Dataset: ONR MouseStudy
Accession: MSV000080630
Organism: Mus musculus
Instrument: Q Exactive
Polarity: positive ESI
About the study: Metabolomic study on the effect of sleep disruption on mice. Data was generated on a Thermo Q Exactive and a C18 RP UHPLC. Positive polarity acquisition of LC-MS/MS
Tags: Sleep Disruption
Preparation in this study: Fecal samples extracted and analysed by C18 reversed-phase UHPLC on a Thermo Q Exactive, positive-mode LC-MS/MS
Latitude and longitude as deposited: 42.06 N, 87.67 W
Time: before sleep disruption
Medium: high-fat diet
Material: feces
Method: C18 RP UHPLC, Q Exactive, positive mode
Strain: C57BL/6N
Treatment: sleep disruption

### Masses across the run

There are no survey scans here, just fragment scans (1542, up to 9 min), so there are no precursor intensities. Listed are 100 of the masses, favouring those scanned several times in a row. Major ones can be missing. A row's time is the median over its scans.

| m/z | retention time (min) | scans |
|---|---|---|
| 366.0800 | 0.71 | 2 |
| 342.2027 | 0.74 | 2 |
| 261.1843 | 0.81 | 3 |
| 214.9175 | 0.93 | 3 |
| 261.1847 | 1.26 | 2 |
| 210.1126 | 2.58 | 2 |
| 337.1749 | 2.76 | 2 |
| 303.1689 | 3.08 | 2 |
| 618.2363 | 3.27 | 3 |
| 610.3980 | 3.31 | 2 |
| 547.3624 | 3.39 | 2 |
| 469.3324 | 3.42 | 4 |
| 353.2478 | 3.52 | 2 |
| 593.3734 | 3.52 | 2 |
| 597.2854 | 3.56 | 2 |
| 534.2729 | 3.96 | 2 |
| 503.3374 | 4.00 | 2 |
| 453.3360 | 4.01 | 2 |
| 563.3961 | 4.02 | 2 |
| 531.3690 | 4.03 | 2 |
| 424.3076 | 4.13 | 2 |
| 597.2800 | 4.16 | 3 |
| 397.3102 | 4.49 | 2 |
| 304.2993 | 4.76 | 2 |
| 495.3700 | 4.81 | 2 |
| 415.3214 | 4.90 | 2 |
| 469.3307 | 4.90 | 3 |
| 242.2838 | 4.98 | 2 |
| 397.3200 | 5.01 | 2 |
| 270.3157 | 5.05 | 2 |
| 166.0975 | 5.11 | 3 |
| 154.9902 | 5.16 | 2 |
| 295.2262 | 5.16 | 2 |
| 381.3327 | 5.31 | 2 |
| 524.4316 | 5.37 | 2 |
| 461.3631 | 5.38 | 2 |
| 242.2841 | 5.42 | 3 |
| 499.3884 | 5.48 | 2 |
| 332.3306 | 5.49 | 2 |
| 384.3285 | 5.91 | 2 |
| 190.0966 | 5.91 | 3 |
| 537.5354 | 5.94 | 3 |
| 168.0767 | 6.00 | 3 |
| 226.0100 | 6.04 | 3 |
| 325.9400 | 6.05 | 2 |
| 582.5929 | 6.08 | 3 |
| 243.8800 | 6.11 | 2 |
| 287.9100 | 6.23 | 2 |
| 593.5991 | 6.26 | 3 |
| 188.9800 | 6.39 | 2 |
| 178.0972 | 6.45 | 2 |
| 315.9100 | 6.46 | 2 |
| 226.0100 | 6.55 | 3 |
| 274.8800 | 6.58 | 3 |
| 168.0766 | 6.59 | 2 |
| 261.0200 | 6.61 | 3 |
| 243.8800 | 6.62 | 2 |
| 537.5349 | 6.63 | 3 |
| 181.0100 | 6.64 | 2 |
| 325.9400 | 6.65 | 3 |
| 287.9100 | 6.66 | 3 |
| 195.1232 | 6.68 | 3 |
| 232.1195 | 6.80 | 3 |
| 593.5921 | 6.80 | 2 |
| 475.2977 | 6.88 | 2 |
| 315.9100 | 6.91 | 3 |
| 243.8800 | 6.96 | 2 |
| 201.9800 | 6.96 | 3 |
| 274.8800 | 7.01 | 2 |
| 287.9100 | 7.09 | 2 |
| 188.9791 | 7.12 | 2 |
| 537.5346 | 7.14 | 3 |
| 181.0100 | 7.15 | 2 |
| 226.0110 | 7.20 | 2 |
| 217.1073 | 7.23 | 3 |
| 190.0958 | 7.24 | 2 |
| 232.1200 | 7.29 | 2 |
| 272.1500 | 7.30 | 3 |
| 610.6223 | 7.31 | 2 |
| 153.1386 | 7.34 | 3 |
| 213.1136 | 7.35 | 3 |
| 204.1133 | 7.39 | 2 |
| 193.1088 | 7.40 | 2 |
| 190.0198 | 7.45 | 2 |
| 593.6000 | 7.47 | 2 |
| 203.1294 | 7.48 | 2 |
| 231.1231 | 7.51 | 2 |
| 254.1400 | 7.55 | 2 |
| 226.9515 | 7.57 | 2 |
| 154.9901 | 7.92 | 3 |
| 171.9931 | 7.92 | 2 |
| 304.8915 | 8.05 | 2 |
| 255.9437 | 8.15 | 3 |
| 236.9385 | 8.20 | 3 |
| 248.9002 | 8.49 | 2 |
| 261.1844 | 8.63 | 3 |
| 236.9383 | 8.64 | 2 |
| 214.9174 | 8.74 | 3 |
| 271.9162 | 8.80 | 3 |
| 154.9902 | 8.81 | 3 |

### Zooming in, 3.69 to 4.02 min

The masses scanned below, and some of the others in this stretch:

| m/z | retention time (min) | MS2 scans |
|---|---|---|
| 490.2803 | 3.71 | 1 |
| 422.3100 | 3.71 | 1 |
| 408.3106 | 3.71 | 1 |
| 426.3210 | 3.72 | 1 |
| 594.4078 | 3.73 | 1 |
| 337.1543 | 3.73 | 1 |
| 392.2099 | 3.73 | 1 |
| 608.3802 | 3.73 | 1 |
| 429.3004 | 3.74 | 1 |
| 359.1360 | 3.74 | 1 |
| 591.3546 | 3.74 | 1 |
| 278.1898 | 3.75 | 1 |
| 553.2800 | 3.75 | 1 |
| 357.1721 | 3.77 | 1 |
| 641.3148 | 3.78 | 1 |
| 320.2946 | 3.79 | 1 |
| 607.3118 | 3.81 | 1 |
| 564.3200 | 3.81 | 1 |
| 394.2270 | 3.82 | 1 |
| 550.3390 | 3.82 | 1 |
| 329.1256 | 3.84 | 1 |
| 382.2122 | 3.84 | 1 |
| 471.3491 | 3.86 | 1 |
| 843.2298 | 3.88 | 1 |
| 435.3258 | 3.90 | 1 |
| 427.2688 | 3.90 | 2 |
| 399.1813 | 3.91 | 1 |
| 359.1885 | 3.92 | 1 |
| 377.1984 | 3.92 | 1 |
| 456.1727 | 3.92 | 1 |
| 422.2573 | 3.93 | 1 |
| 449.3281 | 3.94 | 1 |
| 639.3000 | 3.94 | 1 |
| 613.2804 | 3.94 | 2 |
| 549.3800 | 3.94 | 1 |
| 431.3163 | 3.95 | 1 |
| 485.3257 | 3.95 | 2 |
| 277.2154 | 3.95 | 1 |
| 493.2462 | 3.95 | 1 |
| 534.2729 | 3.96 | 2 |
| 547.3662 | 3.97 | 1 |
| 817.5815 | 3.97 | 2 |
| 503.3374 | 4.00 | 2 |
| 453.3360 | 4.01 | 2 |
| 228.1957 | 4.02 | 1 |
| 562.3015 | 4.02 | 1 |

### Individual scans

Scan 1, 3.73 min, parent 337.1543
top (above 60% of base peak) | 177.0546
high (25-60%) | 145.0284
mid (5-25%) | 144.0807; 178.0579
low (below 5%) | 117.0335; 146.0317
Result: [M+H]+ of C20H20N2O3, probably COc1cc(C=CC(=O)NCCc2c[nH]c3ccccc23)ccc1O.
Chance of each structure for C20H20N2O3 [M+H]+:
COc1cc(C=CC(=O)NCCc2c[nH]c3ccccc23)ccc1O (0.76)
something else (0.24)
Peak assignments:
144.0807 C10H10N+ (piece *CCc1c[nH]c2ccccc12)
145.0284 C9H5O2+ loss of C11H16N2O
177.0546 C10H9O3+ feruloyl acylium

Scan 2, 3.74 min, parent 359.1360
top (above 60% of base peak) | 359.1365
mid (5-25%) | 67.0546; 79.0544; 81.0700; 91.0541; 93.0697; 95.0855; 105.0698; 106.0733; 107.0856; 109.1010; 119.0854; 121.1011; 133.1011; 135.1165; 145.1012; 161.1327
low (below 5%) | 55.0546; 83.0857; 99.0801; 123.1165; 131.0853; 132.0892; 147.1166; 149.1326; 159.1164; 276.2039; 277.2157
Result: Appears at about the same time as scan 1, and together they fit one molecule, C20H20N2O3, as [M+H]+ there and [M+Na]+ here. [M+Na]+ of C20H20N2O3, probably COc1cc(C=CC(=O)NCCc2c[nH]c3ccccc23)ccc1O. Another ion of the same compound would help confirm this.
Peak assignments:
55.0546 C4H7+
67.0546 C5H7+
79.0544 C6H7+
81.0700 C6H9+
83.0857 C6H11+
91.0541 C7H7+ benzyl/tropylium
93.0697 C7H9+
95.0855 C7H11+
99.0801 C6H11O+
105.0698 C8H9+
107.0856 C8H11+
109.1010 C8H13+
119.0854 C9H11+
121.1011 C9H13+
123.1165 C9H15+
131.0853 C10H11+
133.1011 C10H13+
135.1165 C10H15+
145.1012 C11H13+
147.1166 C11H15+
159.1164 C12H15+
161.1327 C12H17+ loss of C8H3N2NaO3
359.1365 C20H20N2NaO3+ (precursor)

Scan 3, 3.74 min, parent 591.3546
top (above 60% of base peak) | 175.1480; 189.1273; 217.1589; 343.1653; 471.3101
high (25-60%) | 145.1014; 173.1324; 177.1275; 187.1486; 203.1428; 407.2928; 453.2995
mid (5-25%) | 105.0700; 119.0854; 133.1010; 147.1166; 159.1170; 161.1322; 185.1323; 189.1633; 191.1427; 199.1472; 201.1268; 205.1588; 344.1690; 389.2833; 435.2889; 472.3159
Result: By mass alone: 173.1324 C13H17+, 161.1322 C12H17+, 159.1170 C12H15+, 147.1166 C11H15+, 145.1014 C11H13+, 133.1010 C10H13+, 119.0854 C9H11+, 105.0700 C8H9+.

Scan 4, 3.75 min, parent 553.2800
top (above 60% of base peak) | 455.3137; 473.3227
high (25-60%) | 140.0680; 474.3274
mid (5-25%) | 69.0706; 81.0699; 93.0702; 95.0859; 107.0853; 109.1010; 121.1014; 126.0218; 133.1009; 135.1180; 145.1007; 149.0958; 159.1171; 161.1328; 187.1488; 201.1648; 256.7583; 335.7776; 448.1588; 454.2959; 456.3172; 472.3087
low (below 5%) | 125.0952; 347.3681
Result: Likely formula C27H46O8S ([M+Na]+, ion C27H46NaO8S+). Likely class: Steroids and steroid derivatives.
Peak assignments:
69.0706 C5H9+
81.0699 C6H9+
93.0702 C7H9+
95.0859 C7H11+
107.0853 C8H11+
109.1010 C8H13+
121.1014 C9H13+
125.0952 C8H13O+
133.1009 C10H13+
145.1007 C11H13+
149.0958 C10H13O+
159.1171 C12H15+
161.1328 C12H17+
187.1488 C14H19+
201.1648 C15H21+
455.3137 C27H44NaO4+ loss of H2O4S
473.3227 C27H46NaO5+ loss of SO3

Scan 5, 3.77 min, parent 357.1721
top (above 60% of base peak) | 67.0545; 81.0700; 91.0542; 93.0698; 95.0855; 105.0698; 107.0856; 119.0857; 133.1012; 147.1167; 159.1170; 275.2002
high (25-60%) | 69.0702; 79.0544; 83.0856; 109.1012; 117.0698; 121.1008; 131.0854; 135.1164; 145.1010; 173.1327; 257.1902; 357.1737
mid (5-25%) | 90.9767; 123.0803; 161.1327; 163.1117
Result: Candidate ion formulas, none certain: C18H29O5S+ 0.51; C21H26ClN2O+ 0.16. Under C18H29O5S+: assigned product ions: 275.2002 C18H27O2+, 257.1902 C18H25O+, 173.1327 C13H17+, 163.1117 C11H15O+, 161.1327 C12H17+, 159.1170 C12H15+, 147.1167 C11H15+, 145.1010 C11H13+, 135.1164 C10H15+, 133.1012 C10H13+, 131.0854 C10H11+, 123.0803 C8H11O+, 121.1008 C9H13+, 119.0857 C9H11+, 117.0698 C9H9+, 109.1012 C8H13+, 107.0856 C8H11+, 105.0698 C8H9+, 95.0855 C7H11+, 93.0698 C7H9+, 91.0542 C7H7+, 83.0856 C6H11+, 81.0700 C6H9+, 79.0544 C6H7+, 69.0702 C5H9+, 67.0545 C5H7+.

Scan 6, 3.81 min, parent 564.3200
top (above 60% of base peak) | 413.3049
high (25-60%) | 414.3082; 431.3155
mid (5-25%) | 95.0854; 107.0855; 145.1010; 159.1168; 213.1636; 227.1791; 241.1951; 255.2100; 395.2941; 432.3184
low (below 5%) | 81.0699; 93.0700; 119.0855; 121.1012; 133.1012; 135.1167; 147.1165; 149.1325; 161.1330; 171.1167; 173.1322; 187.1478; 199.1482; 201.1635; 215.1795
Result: Likely formula C27H46O9S ([M+NH4]+, ion C27H50NO9S+).

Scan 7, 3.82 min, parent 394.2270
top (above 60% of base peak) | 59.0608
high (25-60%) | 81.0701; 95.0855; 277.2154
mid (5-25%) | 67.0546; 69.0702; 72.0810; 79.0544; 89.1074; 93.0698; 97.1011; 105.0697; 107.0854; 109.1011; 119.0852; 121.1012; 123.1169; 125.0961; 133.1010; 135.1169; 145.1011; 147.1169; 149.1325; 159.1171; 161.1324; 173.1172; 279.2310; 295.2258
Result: Likely formula C18H32O6S ([M+NH4]+, ion C18H36NO6S+). Some main peaks are unassigned, so the spectrum may be mixed.

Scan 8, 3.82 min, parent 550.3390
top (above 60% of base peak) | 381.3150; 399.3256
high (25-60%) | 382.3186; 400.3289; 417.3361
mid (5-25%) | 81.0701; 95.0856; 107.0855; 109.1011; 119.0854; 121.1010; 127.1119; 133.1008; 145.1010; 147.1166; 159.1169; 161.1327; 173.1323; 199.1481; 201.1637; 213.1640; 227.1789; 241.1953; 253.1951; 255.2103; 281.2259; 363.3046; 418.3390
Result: Likely formula C27H48O8S ([M+NH4]+, ion C27H52NO8S+).

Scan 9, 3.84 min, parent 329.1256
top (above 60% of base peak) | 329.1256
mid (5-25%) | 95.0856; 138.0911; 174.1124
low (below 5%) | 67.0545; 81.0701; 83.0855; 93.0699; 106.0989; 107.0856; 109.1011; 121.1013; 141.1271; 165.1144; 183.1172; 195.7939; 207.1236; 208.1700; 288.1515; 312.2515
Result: Tentative composition C19H18N2NaO2+.
Chance of each structure for C19H18N2O2 [M+Na]+:
COc1nc(Cc2ccccc2)c(=O)[nH]c1Cc1ccccc1 (0.41)
something else (0.59)
Peak assignments:
67.0545 C5H7+
81.0701 C6H9+
83.0855 C6H11+
93.0699 C7H9+
95.0856 C7H11+
107.0856 C8H11+
109.1011 C8H13+
121.1013 C9H13+
138.0911 C8H12NO+ loss of C11H6NNaO
183.1172 C14H15+ loss of C5H3N2NaO2
329.1256 C19H18N2NaO2+ (precursor)

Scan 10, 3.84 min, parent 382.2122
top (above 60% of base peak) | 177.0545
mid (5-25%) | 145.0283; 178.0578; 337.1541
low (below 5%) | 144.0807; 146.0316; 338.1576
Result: Likely formula C22H24N2O3 ([M+NH4]+, ion C22H28N3O3+).
Chance of each structure for C22H24N2O3 [M+NH4]+:
COc1cc(C=CC(=O)NCCCCc2c[nH]c3ccccc23)ccc1O (in silico) (0.07)
CCOc1ccc(C=CC(=O)NCCc2c[nH]c3ccccc23)cc1OC (0.05)
something else (0.88)
Peak assignments:
145.0283 C9H5O2+
177.0545 C10H9O3+
337.1541 C20H21N2O3+ loss of C2H7N

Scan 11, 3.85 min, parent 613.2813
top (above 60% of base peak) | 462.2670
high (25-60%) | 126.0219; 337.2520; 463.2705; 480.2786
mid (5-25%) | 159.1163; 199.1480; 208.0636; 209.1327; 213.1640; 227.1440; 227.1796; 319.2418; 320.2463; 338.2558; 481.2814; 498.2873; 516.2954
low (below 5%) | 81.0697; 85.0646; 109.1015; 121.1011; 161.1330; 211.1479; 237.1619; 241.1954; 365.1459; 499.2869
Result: Tentatively 3-Sulfocholyltaurine, CC(CCC(=O)NCCS(=O)(=O)O)C1CCC2C3C(O)CC4CC(OS(=O)(=O)O)CCC4(C)C3CC(O)C12C or a related isomer (C26H45NO10S2, [M+NH4]+). Likely class: Steroids and steroid derivatives.
Chance of each structure for C26H45NO10S2 [M+NH4]+:
3-Sulfocholyltaurine, CC(CCC(=O)NCCS(=O)(=O)O)C1CCC2C3C(O)CC4CC(OS(=O)(=O)O)CCC4(C)C3CC(O)C12C (0.28)
CC(CCC(=O)NCCS(=O)(=O)O)C1CCC2C3C(OS(=O)(=O)O)CC4CC(O)CCC4(C)C3CC(O)C12C (0.14)
CC(CCC(=O)NCCS(=O)(=O)O)C1CCC2C3C(O)CC4CC(O)CCC4(C)C3CC(OS(=O)(=O)O)C12C (in silico) (0.03)
something else (0.55)
Peak assignments:
126.0219 C2H8NO3S+
159.1163 C12H15+
199.1480 C15H19+
208.0636 C7H14NO4S+
213.1640 C16H21+
227.1440 C16H19O+
227.1796 C17H23+
462.2670 C22H40NO9+ loss of C4H9NOS2

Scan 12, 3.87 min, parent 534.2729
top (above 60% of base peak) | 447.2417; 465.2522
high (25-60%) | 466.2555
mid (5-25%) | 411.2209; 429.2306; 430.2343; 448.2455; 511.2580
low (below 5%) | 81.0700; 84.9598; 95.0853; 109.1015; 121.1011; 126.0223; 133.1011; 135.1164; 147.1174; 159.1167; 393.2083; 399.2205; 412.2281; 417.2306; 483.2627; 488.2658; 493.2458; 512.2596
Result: Candidate ion formulas, none certain: C25H44NO9S+ 0.26.

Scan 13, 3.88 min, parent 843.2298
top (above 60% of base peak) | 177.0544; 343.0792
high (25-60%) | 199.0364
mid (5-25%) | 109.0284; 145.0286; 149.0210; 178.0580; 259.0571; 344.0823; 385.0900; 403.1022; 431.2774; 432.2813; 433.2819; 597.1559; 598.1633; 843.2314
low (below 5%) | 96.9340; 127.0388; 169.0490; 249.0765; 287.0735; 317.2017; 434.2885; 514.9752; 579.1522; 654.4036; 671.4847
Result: Tentatively COc1cc(C=CC(=O)OCC2OC(COC(C)=O)(OC3OC(COC(C)=O)C(O)C(O)C3OC(C)=O)C(OC(=O)C=Cc3ccc(O)c(OC)c3)C2O)ccc1O or a related isomer (C38H44O20, [M+Na]+). Likely class: Carboxylic acids and derivatives.
Chance of each structure for C38H44O20 [M+Na]+:
COc1cc(C=CC(=O)OCC2OC(COC(C)=O)(OC3OC(COC(C)=O)C(O)C(O)C3OC(C)=O)C(OC(=O)C=Cc3ccc(O)c(OC)c3)C2O)ccc1O (0.08)
Smiglaside C (Not validated), COc1cc(C=CC(=O)OCC2OC(CO)(OC3OC(COC(C)=O)C(OC(C)=O)C(O)C3OC(C)=O)C(OC(=O)C=Cc3ccc(O)c(OC)c3)C2O)ccc1O (0.04)
something else (0.88)
Peak assignments:
109.0284 C6H5O2+
127.0388 C6H7O3+
145.0286 C9H5O2+
149.0210 C6H6NaO3+
177.0544 C10H9O3+
199.0364 C10H8NaO3+
259.0571 C12H12NaO5+
597.1559 C28H30NaO13+
843.2314 C38H44NaO20+ (precursor)

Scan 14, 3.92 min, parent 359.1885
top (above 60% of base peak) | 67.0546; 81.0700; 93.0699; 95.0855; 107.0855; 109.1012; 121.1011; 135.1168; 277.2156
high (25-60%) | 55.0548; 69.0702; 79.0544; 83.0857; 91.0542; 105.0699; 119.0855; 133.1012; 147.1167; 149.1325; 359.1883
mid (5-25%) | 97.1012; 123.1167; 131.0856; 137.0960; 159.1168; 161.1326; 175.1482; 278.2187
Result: By mass alone: 161.1326 C12H17+, 159.1168 C12H15+, 149.1325 C11H17+, 147.1167 C11H15+, 135.1168 C10H15+, 133.1012 C10H13+, 131.0856 C10H11+, 123.1167 C9H15+, 121.1011 C9H13+, 119.0855 C9H11+, 109.1012 C8H13+, 107.0855 C8H11+, 105.0699 C8H9+, 97.1012 C7H13+, 95.0855 C7H11+, 93.0699 C7H9+, 91.0542 C7H7+, 83.0857 C6H11+, 81.0700 C6H9+, 79.0544 C6H7+, 69.0702 C5H9+, 67.0546 C5H7+, 55.0548 C4H7+. Possible markers: 91.0542 (benzyl or tropylium). Candidate ion formulas, none certain: C18H31O5S+ 0.26.

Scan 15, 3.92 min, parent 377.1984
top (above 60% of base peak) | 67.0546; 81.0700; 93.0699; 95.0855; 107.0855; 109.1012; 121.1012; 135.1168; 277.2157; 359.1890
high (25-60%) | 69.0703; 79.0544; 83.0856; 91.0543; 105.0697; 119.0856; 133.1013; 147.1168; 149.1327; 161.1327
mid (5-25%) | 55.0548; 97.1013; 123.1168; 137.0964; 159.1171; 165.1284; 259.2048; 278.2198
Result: Likely formula C18H32O6S ([M+H]+, ion C18H33O6S+). Another ion of the same compound would help confirm this.
Peak assignments:
55.0548 C4H7+
67.0546 C5H7+
69.0703 C5H9+
79.0544 C6H7+
81.0700 C6H9+
83.0856 C6H11+
91.0543 C7H7+
93.0699 C7H9+
95.0855 C7H11+
97.1013 C7H13+
105.0697 C8H9+
107.0855 C8H11+
109.1012 C8H13+
119.0856 C9H11+
121.1012 C9H13+
123.1168 C9H15+
133.1013 C10H13+
135.1168 C10H15+
137.0964 C9H13O+
147.1168 C11H15+
149.1327 C11H17+
159.1171 C12H15+
161.1327 C12H17+
165.1284 C11H17O+
277.2157 C18H29O2+
359.1890 C18H31O5S+ loss of H2O

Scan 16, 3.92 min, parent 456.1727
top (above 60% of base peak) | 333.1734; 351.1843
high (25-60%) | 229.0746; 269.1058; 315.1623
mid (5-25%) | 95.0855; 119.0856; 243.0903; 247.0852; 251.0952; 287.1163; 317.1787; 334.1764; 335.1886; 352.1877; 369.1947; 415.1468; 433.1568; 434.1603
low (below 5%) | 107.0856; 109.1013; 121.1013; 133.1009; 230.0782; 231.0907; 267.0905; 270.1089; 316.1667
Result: By mass alone: 119.0856 C9H11+, 95.0855 C7H11+.

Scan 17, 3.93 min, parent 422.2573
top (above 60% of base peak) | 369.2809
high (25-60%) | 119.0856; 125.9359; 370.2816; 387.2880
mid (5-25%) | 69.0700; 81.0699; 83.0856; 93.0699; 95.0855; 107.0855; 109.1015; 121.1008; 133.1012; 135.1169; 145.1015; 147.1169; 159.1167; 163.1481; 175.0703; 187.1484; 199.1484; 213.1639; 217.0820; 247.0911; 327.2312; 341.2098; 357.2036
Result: By mass alone: 163.1481 C12H19+, 159.1167 C12H15+, 147.1169 C11H15+, 145.1015 C11H13+, 135.1169 C10H15+, 133.1012 C10H13+, 121.1008 C9H13+, 119.0856 C9H11+, 109.1015 C8H13+, 107.0855 C8H11+, 95.0855 C7H11+, 93.0699 C7H9+, 83.0856 C6H11+, 81.0699 C6H9+, 69.0700 C5H9+.

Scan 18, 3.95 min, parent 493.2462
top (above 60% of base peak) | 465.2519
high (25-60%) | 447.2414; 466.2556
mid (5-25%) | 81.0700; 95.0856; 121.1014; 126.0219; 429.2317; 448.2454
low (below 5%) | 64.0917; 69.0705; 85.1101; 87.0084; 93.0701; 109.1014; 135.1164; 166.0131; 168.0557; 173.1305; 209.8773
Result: Precursor loses CO to 465.2519, CH2O2 to 447.2414, CH2O2 + H2O to 429.2317. By mass alone: 121.1014 C9H13+, 95.0856 C7H11+, 81.0700 C6H9+.

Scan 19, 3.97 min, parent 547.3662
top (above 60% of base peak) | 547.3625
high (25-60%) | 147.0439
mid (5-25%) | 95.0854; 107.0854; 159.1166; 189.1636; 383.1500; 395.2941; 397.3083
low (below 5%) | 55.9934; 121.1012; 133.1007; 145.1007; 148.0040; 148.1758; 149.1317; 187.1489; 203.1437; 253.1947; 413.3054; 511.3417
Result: Tentative composition C32H51O7+. A better scan would help confirm this.
Peak assignments:
95.0854 C7H11+
107.0854 C8H11+
121.1012 C9H13+
133.1007 C10H13+
145.1007 C11H13+
147.0439 C9H7O2+
149.1317 C11H17+
159.1166 C12H15+
187.1489 C14H19+
189.1636 C14H21+
203.1437 C14H19O+
253.1947 C19H25+
395.2941 C27H39O2+ loss of C5H12O5
397.3083 C27H41O2+ loss of C5H10O5
413.3054 C27H41O3+ loss of C5H10O4
511.3417 C32H47O5+ loss of 2 H2O
547.3625 C32H51O7+ (precursor)

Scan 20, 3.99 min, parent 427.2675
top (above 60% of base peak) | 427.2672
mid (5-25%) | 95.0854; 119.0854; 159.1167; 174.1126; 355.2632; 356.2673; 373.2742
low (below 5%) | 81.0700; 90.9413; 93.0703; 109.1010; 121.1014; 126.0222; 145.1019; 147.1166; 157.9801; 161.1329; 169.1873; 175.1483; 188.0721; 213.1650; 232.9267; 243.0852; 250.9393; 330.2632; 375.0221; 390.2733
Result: By mass alone: 161.1329 C12H17+, 159.1167 C12H15+, 147.1166 C11H15+, 145.1019 C11H13+, 121.1014 C9H13+, 119.0854 C9H11+, 109.1010 C8H13+, 95.0854 C7H11+, 93.0703 C7H9+, 81.0700 C6H9+.

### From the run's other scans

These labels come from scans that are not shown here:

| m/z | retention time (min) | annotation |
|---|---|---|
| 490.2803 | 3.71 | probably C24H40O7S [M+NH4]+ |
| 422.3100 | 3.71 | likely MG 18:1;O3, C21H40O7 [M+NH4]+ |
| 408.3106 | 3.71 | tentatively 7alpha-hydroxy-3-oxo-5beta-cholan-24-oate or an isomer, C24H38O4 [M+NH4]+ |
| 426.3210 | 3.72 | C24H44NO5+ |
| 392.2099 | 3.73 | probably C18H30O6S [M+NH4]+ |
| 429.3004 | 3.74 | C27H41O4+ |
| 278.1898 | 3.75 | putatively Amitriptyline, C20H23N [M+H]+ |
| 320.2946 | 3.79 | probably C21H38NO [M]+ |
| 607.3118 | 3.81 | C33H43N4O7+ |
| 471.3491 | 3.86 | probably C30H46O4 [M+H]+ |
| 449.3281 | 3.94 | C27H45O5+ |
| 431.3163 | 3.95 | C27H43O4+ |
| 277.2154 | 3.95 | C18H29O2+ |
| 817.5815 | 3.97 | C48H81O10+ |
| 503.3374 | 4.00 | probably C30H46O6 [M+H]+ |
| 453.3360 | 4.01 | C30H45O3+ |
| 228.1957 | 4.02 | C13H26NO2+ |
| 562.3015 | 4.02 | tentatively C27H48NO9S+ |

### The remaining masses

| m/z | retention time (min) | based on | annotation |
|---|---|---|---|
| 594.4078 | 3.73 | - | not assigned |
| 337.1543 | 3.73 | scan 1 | likely COc1cc(C=CC(=O)NCCc2c[nH]c3ccccc23)ccc1O, C20H20N2O3 [M+H]+ |
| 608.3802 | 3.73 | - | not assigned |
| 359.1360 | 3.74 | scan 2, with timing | probably [M+Na]+ of the molecule that gives 337.1543 (likely COc1cc(C=CC(=O)NCCc2c[nH]c3ccccc23)ccc1O) |
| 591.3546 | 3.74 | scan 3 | not assigned |
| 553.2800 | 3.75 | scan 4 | probably C27H46O8S [M+Na]+ |
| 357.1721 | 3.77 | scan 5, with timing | probably [M+H-H2O]+ of the molecule that gives 392.2099 (C18H30O6S) |
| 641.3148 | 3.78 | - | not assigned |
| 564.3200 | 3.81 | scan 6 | probably C27H46O9S [M+NH4]+ |
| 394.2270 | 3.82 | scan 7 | probably C18H32O6S [M+NH4]+ (the spectrum may be mixed) |
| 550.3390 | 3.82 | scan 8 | probably C27H48O8S [M+NH4]+ |
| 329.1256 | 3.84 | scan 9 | tentatively C19H18N2NaO2+ |
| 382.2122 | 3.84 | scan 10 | probably C22H24N2O3 [M+NH4]+ |
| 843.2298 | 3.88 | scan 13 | tentatively COc1cc(C=CC(=O)OCC2OC(COC(C)=O)(OC3OC(COC(C)=O)C(O)C(O)C3OC(C)=O)C(OC(=O)C=Cc3ccc(O)c(OC)c3)C2O)ccc1O or an isomer, C38H44O20 [M+Na]+ |
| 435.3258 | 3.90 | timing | probably [M+H-2H2O]+ of the molecule that gives 471.3491 (C30H46O4) |
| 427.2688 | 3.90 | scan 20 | not assigned |
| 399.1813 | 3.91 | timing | probably [M+Na]+ of the molecule that gives 377.1984 (C18H32O6S) |
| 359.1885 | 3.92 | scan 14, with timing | probably [M+H-H2O]+ of the molecule that gives 377.1984 (C18H32O6S) |
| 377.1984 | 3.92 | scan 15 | probably C18H32O6S [M+H]+ |
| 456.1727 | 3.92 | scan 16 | not assigned |
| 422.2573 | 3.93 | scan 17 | not assigned |
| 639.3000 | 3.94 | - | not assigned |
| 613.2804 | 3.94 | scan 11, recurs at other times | tentatively 3-Sulfocholyltaurine or an isomer, C26H45NO10S2 [M+NH4]+ (perhaps background, or a peak's tail) |
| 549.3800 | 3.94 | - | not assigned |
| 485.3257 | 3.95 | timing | probably [M+H-H2O]+ of the molecule that gives 503.3374 (C30H46O6) |
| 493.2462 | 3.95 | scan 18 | not assigned |
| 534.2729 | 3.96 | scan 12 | not assigned |
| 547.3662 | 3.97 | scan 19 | tentatively C32H51O7+ |

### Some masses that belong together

- At 3.73 min, 2 masses probably come from one molecule, likely COc1cc(C=CC(=O)NCCc2c[nH]c3ccccc23)ccc1O (C20H20N2O3): 337.1543 [M+H]+ and 359.1360 [M+Na]+.
- At 3.73 min, 2 masses probably come from one molecule, C18H30O6S: 392.2099 [M+NH4]+ and 357.1721 [M+H-H2O]+.
- At 3.86 min, 2 masses probably come from one molecule, C30H46O4: 471.3491 [M+H]+ and 435.3258 [M+H-2H2O]+.
- At 3.92 min, 3 masses probably come from one molecule, C18H32O6S: 377.1984 [M+H]+, 399.1813 [M+Na]+ and 359.1885 [M+H-H2O]+.
- At 4.00 min, 2 masses probably come from one molecule, C30H46O6: 503.3374 [M+H]+ and 485.3257 [M+H-H2O]+.